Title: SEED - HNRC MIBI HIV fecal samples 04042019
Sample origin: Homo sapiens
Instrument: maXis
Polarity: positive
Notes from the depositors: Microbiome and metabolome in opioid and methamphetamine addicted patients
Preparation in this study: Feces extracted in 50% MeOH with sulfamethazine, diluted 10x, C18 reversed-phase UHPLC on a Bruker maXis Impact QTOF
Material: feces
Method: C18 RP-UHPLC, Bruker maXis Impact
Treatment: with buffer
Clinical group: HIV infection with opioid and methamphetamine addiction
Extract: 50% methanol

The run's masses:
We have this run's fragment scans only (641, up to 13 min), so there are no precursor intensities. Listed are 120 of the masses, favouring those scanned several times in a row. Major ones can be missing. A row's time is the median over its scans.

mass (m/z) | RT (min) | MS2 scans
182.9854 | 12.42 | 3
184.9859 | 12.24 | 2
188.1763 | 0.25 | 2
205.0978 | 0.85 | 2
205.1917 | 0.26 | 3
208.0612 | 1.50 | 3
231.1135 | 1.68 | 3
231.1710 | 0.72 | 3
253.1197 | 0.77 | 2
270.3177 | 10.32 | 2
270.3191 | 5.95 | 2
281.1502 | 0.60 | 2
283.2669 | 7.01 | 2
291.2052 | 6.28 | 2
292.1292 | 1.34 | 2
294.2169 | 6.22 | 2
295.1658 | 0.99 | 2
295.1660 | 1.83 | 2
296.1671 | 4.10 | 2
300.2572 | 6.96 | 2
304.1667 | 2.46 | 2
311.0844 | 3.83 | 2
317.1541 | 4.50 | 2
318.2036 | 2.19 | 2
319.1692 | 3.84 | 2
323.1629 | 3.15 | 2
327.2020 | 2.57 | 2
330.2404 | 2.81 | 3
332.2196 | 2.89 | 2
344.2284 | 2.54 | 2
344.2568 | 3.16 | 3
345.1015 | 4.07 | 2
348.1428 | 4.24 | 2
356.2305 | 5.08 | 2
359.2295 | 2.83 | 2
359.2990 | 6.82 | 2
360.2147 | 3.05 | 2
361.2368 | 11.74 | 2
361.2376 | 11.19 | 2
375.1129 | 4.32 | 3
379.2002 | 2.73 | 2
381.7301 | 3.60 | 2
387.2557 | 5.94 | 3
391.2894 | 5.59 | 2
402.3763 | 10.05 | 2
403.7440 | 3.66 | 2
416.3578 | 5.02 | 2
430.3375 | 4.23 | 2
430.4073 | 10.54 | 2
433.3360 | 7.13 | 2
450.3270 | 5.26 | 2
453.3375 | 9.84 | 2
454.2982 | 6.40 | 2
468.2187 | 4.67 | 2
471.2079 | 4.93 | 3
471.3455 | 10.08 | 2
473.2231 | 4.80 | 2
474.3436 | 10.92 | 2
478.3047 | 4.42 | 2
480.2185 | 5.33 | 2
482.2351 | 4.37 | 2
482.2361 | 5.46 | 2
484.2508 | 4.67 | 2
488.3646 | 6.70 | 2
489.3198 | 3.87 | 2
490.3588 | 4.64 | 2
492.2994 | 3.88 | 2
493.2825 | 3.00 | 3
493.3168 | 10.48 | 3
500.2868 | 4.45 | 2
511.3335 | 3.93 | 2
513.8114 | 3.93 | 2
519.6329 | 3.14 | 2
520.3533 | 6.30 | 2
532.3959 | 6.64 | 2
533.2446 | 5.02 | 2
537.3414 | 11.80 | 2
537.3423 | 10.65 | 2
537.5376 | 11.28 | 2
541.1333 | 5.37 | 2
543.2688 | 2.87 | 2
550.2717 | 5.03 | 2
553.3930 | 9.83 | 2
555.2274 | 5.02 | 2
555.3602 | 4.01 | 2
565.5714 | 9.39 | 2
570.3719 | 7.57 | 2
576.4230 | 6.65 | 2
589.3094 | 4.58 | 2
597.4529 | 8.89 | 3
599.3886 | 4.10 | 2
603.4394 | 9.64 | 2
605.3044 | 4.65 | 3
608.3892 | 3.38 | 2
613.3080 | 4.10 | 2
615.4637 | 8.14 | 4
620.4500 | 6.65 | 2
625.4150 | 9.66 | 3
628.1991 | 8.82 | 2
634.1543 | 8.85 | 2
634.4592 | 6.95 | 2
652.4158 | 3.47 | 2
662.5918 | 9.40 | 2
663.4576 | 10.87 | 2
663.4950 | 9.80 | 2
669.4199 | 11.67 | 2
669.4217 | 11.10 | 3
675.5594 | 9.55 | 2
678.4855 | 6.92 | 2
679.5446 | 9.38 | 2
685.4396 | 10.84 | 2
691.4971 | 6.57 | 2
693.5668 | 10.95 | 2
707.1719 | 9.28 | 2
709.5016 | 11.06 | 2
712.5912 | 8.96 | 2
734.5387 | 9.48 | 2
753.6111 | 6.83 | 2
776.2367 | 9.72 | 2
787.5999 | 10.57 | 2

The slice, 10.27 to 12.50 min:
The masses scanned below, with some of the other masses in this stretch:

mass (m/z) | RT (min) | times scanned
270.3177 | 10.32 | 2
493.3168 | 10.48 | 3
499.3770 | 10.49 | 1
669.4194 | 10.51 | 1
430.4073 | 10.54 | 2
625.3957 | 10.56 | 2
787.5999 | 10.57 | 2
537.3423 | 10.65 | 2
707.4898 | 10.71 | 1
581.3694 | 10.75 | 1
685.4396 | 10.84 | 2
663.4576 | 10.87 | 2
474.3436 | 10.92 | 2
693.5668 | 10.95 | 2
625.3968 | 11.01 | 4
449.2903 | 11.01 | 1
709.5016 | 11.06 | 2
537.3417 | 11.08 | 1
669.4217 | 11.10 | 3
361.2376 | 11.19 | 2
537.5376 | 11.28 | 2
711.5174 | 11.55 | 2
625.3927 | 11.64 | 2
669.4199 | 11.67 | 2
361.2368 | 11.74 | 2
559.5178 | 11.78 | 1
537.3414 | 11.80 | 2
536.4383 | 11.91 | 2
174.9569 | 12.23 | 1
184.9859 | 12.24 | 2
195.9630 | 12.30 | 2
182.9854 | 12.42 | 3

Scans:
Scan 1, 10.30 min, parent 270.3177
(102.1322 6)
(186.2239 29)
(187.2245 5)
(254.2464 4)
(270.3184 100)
Tentative composition C18H40N+. A better scan would help confirm this. Estimated probability 0.90.
Peak formulas, by exact mass:
  186.2239 C12H28N+ loss of C6H12
  270.3184 C18H40N+ precursor

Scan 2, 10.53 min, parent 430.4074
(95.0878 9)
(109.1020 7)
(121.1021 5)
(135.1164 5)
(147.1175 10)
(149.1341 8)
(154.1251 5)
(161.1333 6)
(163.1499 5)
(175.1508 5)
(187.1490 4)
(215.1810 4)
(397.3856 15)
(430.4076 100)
Tentative composition C29H52NO+. Estimated probability 0.88. Likely class: Steroids and steroid derivatives.
Peak formulas, by exact mass:
  109.1020 C8H13+
  121.1021 C9H13+
  135.1164 C10H15+
  147.1175 C11H15+
  149.1341 C11H17+
  161.1333 C12H17+
  163.1499 C12H19+
  187.1490 C14H19+
  215.1810 C16H23+
  430.4076 C29H52NO+ precursor

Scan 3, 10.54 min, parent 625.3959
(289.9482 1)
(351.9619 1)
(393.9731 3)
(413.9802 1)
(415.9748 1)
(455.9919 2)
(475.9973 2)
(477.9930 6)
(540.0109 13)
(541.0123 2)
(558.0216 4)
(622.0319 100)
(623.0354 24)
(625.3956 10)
Tentative composition C32H58NaO10+. This ion alone may not settle the call. Some main peaks are unassigned, so the spectrum may be mixed.

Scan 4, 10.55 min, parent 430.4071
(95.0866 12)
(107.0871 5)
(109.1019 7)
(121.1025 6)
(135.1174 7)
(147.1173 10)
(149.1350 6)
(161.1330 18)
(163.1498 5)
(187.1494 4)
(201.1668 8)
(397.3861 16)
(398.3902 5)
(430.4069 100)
C29H52NO+; most likely C29H51NO as [M+H]+. No structure assigned. Estimated probability 0.74. Likely class: Steroids and steroid derivatives.
Peak formulas, by exact mass:
  95.0866 C7H11+
  107.0871 C8H11+
  109.1019 C8H13+
  121.1025 C9H13+
  135.1174 C10H15+
  147.1173 C11H15+
  161.1330 C12H17+
  163.1498 C12H19+
  187.1494 C14H19+
  430.4069 C29H52NO+ precursor

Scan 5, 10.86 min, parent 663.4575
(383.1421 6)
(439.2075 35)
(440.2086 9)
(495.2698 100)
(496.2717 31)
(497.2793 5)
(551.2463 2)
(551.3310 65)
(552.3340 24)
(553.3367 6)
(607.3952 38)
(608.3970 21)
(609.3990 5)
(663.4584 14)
Tris(2,4-di-tert-butylphenyl)phosphate, C42H63O4P, [M+H]+, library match (level 2). SMILES CC(C)(C)c1ccc(OP(=O)(Oc2ccc(C(C)(C)C)cc2C(C)(C)C)Oc2ccc(C(C)(C)C)cc2C(C)(C)C)c(C(C)(C)C)c1. Class: Organic acids and derivatives / Organic phosphoric acids and derivatives.
Peak formulas, by exact mass:
  383.1421 C22H24O4P+
  439.2075 C26H32O4P+
  495.2698 C30H40O4P+
  551.3310 C34H48O4P+
  607.3952 C38H56O4P+ loss of C4H8
  663.4584 C42H64O4P+ precursor

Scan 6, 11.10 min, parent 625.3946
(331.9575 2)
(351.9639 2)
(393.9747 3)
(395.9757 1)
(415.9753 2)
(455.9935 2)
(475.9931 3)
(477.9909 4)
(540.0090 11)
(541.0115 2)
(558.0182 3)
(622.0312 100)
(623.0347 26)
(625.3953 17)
Tentative composition C34H57O10+. This spectrum alone may not be enough to confirm it. Some main peaks are unassigned, so the spectrum may be mixed.

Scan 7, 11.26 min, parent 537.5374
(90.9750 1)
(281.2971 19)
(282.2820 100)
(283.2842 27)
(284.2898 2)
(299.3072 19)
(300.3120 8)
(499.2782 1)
Tentatively N-[2-(hexadecanoylamino)ethyl]hexadecanamide, CCCCCCCCCCCCCCCC(=O)NCCNC(=O)CCCCCCCCCCCCCCC or a related isomer (C34H68N2O2, [M+H]+). Estimated probability 0.68. Likely class: Fatty Acyls.
Peak formulas, by exact mass:
  281.2971 C18H37N2+
  282.2820 C18H36NO+
  299.3072 C18H39N2O+

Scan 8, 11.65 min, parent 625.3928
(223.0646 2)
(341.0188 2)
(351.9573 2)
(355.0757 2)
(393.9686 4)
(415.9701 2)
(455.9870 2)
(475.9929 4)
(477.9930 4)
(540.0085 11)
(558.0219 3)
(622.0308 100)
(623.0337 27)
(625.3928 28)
Ion formula C32H58NaO10+; adduct and structure open. This ion alone may not settle the call. Some main peaks are unassigned, so the spectrum may be mixed.

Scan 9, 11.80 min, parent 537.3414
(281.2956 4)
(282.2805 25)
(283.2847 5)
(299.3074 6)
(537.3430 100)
Tentative composition C30H49O8+. A better scan would help confirm this.

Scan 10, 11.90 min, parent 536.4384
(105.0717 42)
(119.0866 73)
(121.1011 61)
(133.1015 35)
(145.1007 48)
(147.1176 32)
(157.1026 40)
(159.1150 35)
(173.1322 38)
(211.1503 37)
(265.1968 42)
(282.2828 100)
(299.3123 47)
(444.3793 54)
Small ions: 157.1026 C12H13+, 147.1176 C11H15+, 133.1015 C10H13+, 119.0866 C9H11+. Formula: undetermined. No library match.

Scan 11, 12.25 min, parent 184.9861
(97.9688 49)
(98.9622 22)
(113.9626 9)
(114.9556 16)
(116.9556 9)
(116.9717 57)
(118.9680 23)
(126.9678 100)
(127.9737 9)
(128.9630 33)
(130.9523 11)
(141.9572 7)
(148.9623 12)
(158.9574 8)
Likely inorganic or metal-containing ion. Estimated probability 0.80.

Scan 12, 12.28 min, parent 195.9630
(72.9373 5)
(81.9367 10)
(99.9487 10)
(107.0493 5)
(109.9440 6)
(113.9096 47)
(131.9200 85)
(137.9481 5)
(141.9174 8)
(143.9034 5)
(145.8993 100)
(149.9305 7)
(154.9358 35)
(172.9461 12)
Likely inorganic or metal-containing ion. Estimated probability 0.80.

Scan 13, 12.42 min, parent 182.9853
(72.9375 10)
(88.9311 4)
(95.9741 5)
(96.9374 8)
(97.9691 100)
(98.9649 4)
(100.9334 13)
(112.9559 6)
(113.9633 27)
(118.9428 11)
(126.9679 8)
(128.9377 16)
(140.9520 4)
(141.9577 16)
Likely inorganic or metal-containing ion. Estimated probability 0.80.

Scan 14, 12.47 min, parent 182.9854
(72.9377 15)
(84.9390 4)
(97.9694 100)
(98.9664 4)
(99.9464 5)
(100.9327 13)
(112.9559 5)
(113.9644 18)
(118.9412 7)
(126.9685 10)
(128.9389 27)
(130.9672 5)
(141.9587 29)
Likely inorganic or metal-containing ion. Estimated probability 0.80.

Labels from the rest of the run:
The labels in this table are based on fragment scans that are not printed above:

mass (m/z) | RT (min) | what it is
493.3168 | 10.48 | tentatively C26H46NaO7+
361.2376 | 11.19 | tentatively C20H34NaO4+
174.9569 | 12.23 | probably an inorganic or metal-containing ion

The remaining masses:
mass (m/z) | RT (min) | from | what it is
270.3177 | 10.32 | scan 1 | tentatively C18H40N+
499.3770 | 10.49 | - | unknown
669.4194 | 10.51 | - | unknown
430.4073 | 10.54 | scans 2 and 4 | probably C29H51NO [M+H]+
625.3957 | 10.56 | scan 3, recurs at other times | tentatively C32H58NaO10+ (the spectrum may be mixed) (perhaps background, or a peak's tail)
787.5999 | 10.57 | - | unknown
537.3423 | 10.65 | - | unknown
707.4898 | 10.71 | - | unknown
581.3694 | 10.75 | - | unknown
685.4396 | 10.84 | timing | probably [M+Na]+ of the molecule that gives 663.4576 (putatively Tris(2,4-di-tert-butylphenyl)phosphate), usually a lab contaminant
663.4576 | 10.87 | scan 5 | putatively Tris(2,4-di-tert-butylphenyl)phosphate, C42H63O4P [M+H]+, usually a lab contaminant
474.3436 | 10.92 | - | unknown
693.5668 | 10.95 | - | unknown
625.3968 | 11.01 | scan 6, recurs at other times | tentatively C34H57O10+ (the spectrum may be mixed) (perhaps background, or a peak's tail)
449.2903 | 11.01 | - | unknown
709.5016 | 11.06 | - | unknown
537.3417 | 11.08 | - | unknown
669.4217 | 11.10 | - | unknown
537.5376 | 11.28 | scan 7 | tentatively N-[2-(hexadecanoylamino)ethyl]hexadecanamide or an isomer, C34H68N2O2 [M+H]+, usually a lab contaminant
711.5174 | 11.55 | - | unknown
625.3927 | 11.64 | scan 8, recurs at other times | probably C32H58NaO10+ (the spectrum may be mixed) (perhaps background, or a peak's tail)
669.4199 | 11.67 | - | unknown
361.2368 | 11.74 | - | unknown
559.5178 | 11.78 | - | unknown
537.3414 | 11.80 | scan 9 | tentatively C30H49O8+
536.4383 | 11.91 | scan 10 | unknown
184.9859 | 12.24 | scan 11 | probably an inorganic or metal-containing ion
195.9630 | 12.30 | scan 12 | probably an inorganic or metal-containing ion
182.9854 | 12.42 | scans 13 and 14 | probably an inorganic or metal-containing ion

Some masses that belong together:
- At 10.87 min, 2 masses probably come from one molecule, putatively Tris(2,4-di-tert-butylphenyl)phosphate (C42H63O4P), usually a lab contaminant: 663.4576 [M+H]+ and 685.4396 [M+Na]+.